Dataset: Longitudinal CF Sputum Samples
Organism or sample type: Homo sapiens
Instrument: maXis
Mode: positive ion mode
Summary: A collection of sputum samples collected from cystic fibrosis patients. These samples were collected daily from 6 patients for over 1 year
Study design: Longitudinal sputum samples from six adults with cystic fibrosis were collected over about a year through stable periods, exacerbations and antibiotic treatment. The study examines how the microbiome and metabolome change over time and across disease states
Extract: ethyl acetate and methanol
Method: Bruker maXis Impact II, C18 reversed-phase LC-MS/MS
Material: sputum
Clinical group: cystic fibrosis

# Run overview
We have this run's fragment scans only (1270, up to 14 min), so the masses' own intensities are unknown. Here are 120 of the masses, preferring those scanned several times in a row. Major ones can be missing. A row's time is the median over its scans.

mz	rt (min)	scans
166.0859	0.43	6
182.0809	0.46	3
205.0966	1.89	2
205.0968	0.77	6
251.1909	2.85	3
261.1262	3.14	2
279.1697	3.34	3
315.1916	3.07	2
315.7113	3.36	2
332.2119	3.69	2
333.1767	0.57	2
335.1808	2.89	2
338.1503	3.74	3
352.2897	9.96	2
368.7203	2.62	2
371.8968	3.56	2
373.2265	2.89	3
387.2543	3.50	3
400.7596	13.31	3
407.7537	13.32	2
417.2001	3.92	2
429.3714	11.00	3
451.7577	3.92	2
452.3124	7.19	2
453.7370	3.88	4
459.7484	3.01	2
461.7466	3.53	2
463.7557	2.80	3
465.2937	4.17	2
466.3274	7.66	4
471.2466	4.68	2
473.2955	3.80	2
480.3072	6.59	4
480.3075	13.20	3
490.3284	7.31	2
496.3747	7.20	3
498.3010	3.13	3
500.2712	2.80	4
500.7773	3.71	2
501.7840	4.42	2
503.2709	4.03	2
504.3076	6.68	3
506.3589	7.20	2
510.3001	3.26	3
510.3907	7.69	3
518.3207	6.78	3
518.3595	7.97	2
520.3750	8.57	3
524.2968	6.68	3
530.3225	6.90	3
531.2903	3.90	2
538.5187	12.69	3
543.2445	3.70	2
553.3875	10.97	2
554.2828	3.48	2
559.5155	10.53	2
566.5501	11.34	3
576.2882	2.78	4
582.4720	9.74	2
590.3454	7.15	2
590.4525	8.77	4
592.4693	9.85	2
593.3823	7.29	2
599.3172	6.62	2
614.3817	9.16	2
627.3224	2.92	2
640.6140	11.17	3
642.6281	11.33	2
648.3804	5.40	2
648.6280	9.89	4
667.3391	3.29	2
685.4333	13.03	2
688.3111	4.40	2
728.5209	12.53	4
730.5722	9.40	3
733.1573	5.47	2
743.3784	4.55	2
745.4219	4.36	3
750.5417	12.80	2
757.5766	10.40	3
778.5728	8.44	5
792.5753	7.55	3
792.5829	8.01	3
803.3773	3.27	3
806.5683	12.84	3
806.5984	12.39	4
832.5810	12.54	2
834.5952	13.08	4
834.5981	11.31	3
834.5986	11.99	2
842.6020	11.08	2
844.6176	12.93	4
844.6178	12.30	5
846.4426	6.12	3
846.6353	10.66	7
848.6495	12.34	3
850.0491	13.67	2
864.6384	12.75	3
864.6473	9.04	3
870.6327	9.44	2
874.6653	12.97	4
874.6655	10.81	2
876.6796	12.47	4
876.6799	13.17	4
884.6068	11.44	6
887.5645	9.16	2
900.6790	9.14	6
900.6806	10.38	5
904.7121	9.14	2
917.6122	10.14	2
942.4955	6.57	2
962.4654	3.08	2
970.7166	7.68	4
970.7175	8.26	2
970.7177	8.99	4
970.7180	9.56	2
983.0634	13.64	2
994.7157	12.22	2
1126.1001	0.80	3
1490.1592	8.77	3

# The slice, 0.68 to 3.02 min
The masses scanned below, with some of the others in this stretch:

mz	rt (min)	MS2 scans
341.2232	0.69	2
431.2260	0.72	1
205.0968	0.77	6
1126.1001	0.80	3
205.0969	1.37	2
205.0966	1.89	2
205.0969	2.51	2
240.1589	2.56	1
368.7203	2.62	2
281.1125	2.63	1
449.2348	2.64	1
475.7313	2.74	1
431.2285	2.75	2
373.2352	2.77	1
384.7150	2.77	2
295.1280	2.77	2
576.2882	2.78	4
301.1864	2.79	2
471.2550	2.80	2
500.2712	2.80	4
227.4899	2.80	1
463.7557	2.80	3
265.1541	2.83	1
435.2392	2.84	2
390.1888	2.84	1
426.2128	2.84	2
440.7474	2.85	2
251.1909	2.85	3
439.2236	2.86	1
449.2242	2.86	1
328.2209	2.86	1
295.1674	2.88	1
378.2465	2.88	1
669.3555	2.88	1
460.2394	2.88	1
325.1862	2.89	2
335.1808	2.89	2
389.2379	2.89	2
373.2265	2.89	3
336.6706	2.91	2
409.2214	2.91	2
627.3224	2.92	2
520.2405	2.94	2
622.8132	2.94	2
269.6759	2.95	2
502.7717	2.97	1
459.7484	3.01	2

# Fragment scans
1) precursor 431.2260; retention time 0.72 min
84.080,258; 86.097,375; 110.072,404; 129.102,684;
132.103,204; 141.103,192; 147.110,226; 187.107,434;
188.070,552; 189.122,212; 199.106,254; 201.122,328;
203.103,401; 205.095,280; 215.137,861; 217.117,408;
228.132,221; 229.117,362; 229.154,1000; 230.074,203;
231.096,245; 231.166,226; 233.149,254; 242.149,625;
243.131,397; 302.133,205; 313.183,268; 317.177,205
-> By mass alone: 129.102 C6H13N2O+, 84.080 C5H10N+. Often a marker: 84.080 (lysine or pipecolate immonium); isomers are possible.

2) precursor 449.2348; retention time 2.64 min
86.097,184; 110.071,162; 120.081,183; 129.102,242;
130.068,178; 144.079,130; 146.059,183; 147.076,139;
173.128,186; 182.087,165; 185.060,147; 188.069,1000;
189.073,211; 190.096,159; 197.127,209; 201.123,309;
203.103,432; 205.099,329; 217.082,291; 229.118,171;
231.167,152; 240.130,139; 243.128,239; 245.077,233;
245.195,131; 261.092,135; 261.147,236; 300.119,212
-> By mass alone: 173.128 C8H17N2O2+, 147.076 C5H11N2O3+, 129.102 C6H13N2O+, 120.081 C8H10N+, 110.071 C5H8N3+. Often a marker: 120.081 (phenylalanine immonium), 110.071 (histidine immonium); isomers are possible.

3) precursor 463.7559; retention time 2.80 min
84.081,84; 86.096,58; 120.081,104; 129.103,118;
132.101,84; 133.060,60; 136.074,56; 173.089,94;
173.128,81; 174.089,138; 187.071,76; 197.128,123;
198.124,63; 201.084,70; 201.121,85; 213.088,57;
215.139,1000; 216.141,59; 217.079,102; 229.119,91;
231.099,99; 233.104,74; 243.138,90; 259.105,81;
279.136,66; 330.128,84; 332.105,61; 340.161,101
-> By mass alone: 173.128 C8H17N2O2+, 86.096 C5H12N+, 84.081 C5H10N+.

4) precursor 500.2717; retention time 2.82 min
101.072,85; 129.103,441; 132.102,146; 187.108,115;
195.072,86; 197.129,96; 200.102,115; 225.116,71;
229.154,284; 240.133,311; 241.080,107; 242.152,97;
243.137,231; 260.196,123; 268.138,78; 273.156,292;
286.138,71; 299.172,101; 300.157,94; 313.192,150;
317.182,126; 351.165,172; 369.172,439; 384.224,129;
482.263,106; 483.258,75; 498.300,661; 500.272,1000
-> By mass alone: 132.102 C6H14NO2+.

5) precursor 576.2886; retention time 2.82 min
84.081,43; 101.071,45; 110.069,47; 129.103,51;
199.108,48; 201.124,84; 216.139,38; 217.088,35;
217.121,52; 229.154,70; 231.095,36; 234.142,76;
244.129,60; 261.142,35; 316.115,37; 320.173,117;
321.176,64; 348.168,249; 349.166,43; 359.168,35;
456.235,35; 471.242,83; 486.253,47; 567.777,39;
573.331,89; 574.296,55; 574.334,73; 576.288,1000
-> By mass alone: 101.071 C4H9N2O+, 84.081 C5H10N+. Often a marker: 84.081 (lysine or pipecolate immonium); isomers are possible.

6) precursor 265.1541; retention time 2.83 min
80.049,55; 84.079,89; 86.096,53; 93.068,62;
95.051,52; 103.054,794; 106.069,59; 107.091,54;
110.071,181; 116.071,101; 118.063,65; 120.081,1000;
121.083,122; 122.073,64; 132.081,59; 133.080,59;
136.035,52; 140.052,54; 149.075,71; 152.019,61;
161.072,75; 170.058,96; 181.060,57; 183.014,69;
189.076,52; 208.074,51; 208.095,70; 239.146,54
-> C14H21N2O3+; most likely C14H20N2O3 as [M+H]+. No structure assigned. Class: Carboxylic acids and derivatives.
Peaks:
  m/z 80.049 C5H6N+ loss of C9H15NO3
  m/z 86.096 C5H12N+ loss of C9H9NO3
  m/z 103.054 C8H7+ loss of C6H14N2O3
  m/z 116.071 C5H10NO2+ loss of C9H11NO
  m/z 120.081 C8H10N+ loss of C6H11NO3
  m/z 132.081 C9H10N+ loss of C5H11NO3
  m/z 181.060 C8H9N2O3+ loss of C6H12

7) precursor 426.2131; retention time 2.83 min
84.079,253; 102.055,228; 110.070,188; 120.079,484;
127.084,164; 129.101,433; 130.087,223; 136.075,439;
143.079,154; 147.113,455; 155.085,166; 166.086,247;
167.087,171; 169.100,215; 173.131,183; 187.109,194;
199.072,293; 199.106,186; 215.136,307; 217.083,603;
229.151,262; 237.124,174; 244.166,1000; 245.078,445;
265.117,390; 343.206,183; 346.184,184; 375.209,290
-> Tentative composition C22H28N5O4+.
Peaks:
  m/z 102.055 C4H8NO2+
  m/z 110.070 C5H8N3+
  m/z 136.075 C8H10NO+
  m/z 147.113 C6H15N2O2+
  m/z 155.085 C12H11+
  m/z 166.086 C9H12NO2+
  m/z 187.109 C11H13N3+•
  m/z 199.106 C7H13N5O2+•
  m/z 237.124 C12H17N2O3+ loss of C10H11N3O
  m/z 244.166 C11H22N3O3+ loss of C11H6N2O
  m/z 245.078 C12H11N3O3+•
  m/z 265.117 C13H17N2O4+ loss of C9H11N3

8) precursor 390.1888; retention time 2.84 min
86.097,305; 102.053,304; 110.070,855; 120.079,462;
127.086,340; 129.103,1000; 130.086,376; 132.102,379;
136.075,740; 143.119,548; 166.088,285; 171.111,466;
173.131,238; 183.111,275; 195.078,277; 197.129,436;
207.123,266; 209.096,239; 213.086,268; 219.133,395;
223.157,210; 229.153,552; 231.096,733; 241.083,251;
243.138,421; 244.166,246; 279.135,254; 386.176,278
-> By mass alone: 136.075 C8H10NO+, 132.102 C6H14NO2+, 130.086 C6H12NO2+, 86.097 C5H12N+. Often a marker: 136.075 (tyrosine immonium), 86.097 (leucine or isoleucine immonium); isomers are possible.

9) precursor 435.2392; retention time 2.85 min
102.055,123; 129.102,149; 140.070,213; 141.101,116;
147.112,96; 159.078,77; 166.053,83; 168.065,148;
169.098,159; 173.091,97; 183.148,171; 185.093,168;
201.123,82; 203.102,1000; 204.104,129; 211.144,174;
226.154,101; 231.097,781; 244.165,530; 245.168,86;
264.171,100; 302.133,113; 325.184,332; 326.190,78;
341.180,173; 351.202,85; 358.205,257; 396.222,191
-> Probably not a sample metabolite as such: magnesium adduct ion, MgC15H38N3O8Na+.

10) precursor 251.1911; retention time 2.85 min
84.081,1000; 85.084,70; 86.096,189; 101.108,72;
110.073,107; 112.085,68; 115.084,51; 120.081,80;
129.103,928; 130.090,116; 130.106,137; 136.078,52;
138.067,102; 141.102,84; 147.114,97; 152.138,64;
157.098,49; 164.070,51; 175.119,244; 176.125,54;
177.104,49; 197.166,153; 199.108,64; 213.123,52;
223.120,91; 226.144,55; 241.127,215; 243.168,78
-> By mass alone: 86.096 C5H12N+. Often a marker: 86.096 (leucine or isoleucine immonium); isomers are possible.

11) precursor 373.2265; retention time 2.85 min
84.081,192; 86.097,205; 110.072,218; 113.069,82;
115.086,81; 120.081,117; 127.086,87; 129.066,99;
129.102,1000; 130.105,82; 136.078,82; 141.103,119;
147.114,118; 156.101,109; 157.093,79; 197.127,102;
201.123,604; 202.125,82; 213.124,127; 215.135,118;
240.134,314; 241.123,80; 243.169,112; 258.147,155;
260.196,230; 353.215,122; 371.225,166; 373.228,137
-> By mass alone: 129.102 C6H13N2O+, 120.081 C8H10N+, 115.086 C5H11N2O+, 84.081 C5H10N+. Often a marker: 84.081 (lysine or pipecolate immonium); isomers are possible.

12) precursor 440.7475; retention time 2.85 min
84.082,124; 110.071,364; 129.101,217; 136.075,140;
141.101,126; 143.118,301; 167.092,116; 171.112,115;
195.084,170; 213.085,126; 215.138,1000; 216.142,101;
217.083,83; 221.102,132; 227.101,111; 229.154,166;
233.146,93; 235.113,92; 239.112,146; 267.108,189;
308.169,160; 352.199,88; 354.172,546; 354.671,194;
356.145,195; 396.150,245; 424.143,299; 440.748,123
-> By mass alone: 110.071 C5H8N3+. Often a marker: 110.071 (histidine immonium); isomers are possible.

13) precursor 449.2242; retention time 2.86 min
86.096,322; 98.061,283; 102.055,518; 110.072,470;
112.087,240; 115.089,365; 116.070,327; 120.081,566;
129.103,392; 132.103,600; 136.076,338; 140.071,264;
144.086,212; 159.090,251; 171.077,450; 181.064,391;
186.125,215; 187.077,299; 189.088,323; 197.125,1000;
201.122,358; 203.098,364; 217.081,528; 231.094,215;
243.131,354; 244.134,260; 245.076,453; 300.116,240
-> By mass alone: 136.076 C8H10NO+, 120.081 C8H10N+, 116.070 C5H10NO2+, 112.087 C5H10N3+, 102.055 C4H8NO2+, 86.096 C5H12N+. Often a marker: 136.076 (tyrosine immonium), 120.081 (phenylalanine immonium), 86.096 (leucine or isoleucine immonium); isomers are possible.

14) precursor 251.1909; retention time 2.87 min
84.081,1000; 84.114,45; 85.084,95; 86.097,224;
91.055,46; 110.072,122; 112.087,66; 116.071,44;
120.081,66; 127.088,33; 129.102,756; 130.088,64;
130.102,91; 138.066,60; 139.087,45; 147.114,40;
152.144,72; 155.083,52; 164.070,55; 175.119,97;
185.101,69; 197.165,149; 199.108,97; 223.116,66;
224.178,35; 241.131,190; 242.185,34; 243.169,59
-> By mass alone: 86.097 C5H12N+. Often a marker: 86.097 (leucine or isoleucine immonium); isomers are possible.

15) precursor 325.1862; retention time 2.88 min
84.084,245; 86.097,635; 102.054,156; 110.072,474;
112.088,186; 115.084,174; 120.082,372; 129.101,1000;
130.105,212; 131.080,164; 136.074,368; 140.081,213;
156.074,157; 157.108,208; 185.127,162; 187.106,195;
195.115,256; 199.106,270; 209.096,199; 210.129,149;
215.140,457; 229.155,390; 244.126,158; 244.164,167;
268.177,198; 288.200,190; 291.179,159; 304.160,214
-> By mass alone: 86.097 C5H12N+. Often a marker: 86.097 (leucine or isoleucine immonium); isomers are possible.

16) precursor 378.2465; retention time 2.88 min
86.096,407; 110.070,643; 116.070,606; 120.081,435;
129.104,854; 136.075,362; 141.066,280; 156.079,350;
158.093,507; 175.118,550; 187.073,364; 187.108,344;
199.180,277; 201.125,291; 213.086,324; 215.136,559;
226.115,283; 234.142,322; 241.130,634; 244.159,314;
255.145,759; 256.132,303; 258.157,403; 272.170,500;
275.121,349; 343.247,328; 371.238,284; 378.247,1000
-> By mass alone: 141.066 C6H9N2O2+, 116.070 C5H10NO2+, 86.096 C5H12N+. Often a marker: 86.096 (leucine or isoleucine immonium); isomers are possible.

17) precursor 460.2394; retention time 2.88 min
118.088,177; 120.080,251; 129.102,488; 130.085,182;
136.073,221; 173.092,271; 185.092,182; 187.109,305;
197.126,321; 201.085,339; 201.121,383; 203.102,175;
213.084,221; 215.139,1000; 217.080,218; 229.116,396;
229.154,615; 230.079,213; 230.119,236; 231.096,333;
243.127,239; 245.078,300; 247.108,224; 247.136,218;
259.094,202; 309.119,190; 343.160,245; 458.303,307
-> Tentative composition C19H34N5O8+. The call may need more than this one scan.
Peaks:
  m/z 120.080 C8H10N+
  m/z 129.102 C6H13N2O+
  m/z 173.092 C7H13N2O3+
  m/z 185.092 C8H13N2O3+
  m/z 197.126 C8H15N5O+•
  m/z 201.085 C6H11N5O3+•
  m/z 203.102 C8H15N2O4+
  m/z 215.139 C10H19N2O3+
  m/z 217.080 C6H11N5O4+•
  m/z 229.116 C8H15N5O3+•
  m/z 229.154 C11H21N2O3+
  m/z 231.096 C9H15N2O5+
  m/z 247.108 C13H15N2O3+
  m/z 309.119 C15H19NO6+•
  m/z 343.160 C14H23N4O6+ loss of C5H11NO2

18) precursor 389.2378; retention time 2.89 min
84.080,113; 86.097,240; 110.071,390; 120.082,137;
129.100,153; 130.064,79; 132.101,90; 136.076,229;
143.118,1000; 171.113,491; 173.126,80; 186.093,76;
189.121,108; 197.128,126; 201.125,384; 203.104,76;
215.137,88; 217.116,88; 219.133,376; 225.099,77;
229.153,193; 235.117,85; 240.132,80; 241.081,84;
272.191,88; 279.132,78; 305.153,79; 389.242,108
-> By mass alone: 143.118 C7H15N2O+, 136.076 C8H10NO+, 132.101 C6H14NO2+, 130.064 C9H8N+, 110.071 C5H8N3+, 86.097 C5H12N+, 84.080 C5H10N+. Often a marker: 136.076 (tyrosine immonium), 110.071 (histidine immonium), 86.097 (leucine or isoleucine immonium); isomers are possible.

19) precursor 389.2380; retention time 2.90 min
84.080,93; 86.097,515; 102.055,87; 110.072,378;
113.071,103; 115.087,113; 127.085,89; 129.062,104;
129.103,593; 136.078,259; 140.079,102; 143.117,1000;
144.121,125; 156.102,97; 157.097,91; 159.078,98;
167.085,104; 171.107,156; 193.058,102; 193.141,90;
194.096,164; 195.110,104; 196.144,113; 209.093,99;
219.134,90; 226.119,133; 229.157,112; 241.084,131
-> Tentative composition C17H33N4O6+. Another ion of the same compound would help confirm this.
Peaks:
  m/z 84.080 C5H10N+
  m/z 86.097 C5H12N+
  m/z 102.055 C4H8NO2+
  m/z 113.071 C5H9N2O+
  m/z 127.085 C6H11N2O+
  m/z 129.103 C6H13N2O+
  m/z 143.117 C7H15N2O+
  m/z 156.102 C8H14NO2+
  m/z 157.097 C7H13N2O2+
  m/z 167.085 C13H11+
  m/z 194.096 C14H12N+
  m/z 196.144 C10H18N3O+ loss of C7H15NO5
  m/z 219.134 C9H19N2O4+ loss of C8H14N2O2
  m/z 226.119 C10H16N3O3+ loss of C7H17NO3

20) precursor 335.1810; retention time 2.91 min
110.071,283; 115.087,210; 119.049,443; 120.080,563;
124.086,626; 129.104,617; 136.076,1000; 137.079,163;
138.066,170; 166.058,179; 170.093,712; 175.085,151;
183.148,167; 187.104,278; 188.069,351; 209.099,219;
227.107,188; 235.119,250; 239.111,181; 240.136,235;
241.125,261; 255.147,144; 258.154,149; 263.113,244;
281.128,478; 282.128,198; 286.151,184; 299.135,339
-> By mass alone: 124.086 C6H10N3+, 120.080 C8H10N+. Often a marker: 120.080 (phenylalanine immonium); isomers are possible.

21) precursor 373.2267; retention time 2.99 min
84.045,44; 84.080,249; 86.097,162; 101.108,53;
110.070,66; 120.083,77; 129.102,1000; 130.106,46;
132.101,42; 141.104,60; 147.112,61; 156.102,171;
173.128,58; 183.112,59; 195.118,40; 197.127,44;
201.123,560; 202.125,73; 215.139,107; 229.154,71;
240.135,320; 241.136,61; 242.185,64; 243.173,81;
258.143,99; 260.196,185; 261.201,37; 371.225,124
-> By mass alone: 147.112 C6H15N2O2+, 129.102 C6H13N2O+, 86.097 C5H12N+, 84.080 C5H10N+. Often a marker: 86.097 (leucine or isoleucine immonium), 84.080 (lysine or pipecolate immonium); isomers are possible.

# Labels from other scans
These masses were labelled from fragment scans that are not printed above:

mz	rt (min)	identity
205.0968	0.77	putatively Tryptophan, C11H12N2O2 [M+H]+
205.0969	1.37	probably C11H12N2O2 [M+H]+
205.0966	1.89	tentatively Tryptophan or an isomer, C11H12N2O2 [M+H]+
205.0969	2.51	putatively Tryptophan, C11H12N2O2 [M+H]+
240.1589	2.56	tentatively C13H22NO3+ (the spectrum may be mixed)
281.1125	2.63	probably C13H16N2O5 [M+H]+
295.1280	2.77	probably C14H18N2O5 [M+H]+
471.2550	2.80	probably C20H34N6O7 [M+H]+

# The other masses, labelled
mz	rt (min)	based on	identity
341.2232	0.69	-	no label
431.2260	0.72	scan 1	no label
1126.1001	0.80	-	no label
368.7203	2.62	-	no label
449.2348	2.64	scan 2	no label
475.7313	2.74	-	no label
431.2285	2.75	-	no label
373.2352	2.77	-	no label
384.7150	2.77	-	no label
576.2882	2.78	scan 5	no label
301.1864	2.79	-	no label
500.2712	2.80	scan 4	no label
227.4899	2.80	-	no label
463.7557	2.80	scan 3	no label
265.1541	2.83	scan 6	probably C14H20N2O3 [M+H]+
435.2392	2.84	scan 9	probably a magnesium adduct ion
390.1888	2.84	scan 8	no label
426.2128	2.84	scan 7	tentatively C22H28N5O4+
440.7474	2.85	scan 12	no label
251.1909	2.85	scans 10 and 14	no label
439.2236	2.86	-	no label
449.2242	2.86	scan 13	no label
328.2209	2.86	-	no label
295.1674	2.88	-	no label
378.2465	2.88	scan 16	no label
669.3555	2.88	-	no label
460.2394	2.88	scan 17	tentatively C19H34N5O8+
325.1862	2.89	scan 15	no label
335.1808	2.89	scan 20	no label
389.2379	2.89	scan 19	tentatively C17H33N4O6+
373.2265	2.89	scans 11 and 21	no label
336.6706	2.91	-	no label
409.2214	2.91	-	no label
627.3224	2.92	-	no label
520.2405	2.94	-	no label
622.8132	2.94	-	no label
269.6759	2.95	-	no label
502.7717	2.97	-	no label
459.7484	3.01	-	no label